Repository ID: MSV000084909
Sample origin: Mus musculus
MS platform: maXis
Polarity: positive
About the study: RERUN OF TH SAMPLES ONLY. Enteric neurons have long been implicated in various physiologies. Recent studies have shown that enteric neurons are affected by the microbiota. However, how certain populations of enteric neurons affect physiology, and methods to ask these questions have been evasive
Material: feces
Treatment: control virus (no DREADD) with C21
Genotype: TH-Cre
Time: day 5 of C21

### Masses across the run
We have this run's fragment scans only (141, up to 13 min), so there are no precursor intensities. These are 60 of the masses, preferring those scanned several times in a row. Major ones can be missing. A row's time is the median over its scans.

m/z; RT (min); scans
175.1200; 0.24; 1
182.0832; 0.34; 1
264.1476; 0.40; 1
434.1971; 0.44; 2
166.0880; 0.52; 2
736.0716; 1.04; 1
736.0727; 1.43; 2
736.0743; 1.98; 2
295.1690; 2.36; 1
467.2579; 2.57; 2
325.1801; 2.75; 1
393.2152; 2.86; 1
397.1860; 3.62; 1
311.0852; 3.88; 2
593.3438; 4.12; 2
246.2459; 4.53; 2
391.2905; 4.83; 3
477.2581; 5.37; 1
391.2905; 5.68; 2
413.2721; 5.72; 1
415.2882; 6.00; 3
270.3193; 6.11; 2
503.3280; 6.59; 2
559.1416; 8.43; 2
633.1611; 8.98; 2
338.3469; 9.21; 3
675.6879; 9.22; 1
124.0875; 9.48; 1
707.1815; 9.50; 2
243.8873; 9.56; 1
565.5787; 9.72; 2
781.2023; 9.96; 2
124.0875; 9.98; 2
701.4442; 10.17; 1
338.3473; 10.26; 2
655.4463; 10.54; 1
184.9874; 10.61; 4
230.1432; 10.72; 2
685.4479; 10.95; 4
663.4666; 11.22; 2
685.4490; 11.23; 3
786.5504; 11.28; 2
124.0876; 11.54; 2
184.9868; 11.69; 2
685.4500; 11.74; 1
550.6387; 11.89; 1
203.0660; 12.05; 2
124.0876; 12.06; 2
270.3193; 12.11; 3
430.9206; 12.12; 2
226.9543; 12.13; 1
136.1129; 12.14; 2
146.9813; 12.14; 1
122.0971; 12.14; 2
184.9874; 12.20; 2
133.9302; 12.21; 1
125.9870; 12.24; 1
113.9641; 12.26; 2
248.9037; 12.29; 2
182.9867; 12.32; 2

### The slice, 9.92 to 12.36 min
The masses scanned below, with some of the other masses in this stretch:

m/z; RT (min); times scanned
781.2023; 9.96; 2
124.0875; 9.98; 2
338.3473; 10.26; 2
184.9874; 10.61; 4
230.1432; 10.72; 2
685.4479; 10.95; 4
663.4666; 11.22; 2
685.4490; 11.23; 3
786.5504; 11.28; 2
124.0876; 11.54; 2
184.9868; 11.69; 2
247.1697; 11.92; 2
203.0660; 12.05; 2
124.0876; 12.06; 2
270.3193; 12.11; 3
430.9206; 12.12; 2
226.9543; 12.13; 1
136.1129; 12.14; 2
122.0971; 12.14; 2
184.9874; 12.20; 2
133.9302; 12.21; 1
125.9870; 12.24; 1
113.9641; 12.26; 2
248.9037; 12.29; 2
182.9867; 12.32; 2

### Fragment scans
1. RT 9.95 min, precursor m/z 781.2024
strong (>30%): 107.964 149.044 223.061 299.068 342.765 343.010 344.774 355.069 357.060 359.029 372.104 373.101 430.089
Reads as siloxane background ion. This scan alone may not settle the call. Estimated probability 0.92.

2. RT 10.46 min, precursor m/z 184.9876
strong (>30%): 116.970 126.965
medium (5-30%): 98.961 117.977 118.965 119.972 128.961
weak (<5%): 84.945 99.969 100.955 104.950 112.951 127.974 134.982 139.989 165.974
Reads as inorganic or metal-containing ion. Estimated probability 0.80.

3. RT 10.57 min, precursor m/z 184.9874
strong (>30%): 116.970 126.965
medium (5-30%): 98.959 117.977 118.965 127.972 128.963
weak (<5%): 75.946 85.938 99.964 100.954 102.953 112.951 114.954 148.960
Reads as inorganic or metal-containing ion. Estimated probability 0.80.

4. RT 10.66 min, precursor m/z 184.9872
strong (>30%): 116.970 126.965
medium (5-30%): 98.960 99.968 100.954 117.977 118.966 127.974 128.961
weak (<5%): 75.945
Reads as inorganic or metal-containing ion. Estimated probability 0.80.

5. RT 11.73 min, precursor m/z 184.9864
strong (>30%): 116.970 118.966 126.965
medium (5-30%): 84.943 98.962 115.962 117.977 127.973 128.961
Reads as inorganic or metal-containing ion. Estimated probability 0.80.

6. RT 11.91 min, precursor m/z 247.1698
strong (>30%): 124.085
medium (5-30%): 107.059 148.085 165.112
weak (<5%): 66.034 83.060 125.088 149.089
Best ion formula, uncertain: C12H19N6+. Estimated probability 0.74.
Fragment ions: 83.060 C4H7N2+; 107.059 C6H7N2+; 124.085 C6H10N3+; 148.085 C8H10N3+; 165.112 C8H13N4+

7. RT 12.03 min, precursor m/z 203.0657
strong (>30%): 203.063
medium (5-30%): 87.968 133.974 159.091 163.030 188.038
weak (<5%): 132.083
Ion C11H11N2S+, likely [M+H]+ of C11H10N2S; structure open. Estimated probability 0.81.
Fragment ions: 159.091 C10H11N2+; 163.030 C8H7N2S+; 203.063 C11H11N2S+ (precursor)

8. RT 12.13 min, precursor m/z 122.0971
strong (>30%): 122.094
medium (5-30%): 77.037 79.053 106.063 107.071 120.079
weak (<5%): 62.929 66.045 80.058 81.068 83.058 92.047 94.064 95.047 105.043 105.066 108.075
Ion C8H12N+, likely [M+H]+ of C8H11N; structure open. Estimated probability 0.89.
Fragment ions: 77.037 C6H5+; 79.053 C6H7+; 81.068 C6H9+; 94.064 C6H8N+; 106.063 C7H8N+; 122.094 C8H12N+ (precursor)
Candidates for C8H11N [M+H]+, with the chance of each: 2,4,6-Trimethylpyridine, Cc1cc(C)nc(C)c1 21%; 3,5-Xylidine, Cc1cc(C)cc(N)c1 4%; 2,3-Xylidine, Cc1cccc(N)c1C 3%; 2,4-Dimethylaniline, Cc1ccc(N)c(C)c1 3%; not listed 69%

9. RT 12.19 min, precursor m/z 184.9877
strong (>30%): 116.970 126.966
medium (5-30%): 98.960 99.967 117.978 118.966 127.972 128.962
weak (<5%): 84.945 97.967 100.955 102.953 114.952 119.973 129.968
Reads as inorganic or metal-containing ion. Estimated probability 0.80.

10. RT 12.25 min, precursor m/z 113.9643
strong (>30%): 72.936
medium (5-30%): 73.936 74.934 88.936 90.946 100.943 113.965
Probably not a sample metabolite as such: iron adduct ion, FeC2H4NO+. Estimated probability 0.97.

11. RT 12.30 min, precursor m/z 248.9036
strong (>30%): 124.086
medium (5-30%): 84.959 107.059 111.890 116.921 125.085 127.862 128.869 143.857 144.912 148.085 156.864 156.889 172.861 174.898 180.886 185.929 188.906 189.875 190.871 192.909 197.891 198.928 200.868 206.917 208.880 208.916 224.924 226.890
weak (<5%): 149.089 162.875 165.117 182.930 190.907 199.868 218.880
Reads as inorganic or metal-containing ion. Estimated probability 0.80.

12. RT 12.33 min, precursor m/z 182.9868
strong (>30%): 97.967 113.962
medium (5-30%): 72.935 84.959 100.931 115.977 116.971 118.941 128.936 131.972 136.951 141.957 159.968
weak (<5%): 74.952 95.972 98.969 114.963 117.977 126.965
Reads as inorganic or metal-containing ion. Estimated probability 0.80.

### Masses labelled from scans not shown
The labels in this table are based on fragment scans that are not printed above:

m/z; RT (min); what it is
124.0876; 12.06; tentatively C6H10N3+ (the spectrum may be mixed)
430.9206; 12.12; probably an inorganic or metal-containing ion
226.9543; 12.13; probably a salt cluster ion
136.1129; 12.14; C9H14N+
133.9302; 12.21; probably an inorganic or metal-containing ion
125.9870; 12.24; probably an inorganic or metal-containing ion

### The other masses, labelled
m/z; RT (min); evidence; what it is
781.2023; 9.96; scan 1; probably a siloxane background ion
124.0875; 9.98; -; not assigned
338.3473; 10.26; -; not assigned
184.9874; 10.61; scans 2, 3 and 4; probably an inorganic or metal-containing ion
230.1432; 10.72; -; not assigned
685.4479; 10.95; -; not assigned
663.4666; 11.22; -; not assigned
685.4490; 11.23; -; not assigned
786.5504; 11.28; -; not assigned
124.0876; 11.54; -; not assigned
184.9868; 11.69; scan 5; probably an inorganic or metal-containing ion
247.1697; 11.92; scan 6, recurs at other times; tentatively C12H19N6+ (perhaps background, or a peak's tail)
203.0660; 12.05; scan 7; probably C11H10N2S [M+H]+
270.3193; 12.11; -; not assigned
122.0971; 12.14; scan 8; probably C8H11N [M+H]+
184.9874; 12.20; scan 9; probably an inorganic or metal-containing ion
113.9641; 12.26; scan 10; probably an iron adduct ion
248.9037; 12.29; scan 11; probably an inorganic or metal-containing ion
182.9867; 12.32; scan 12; probably an inorganic or metal-containing ion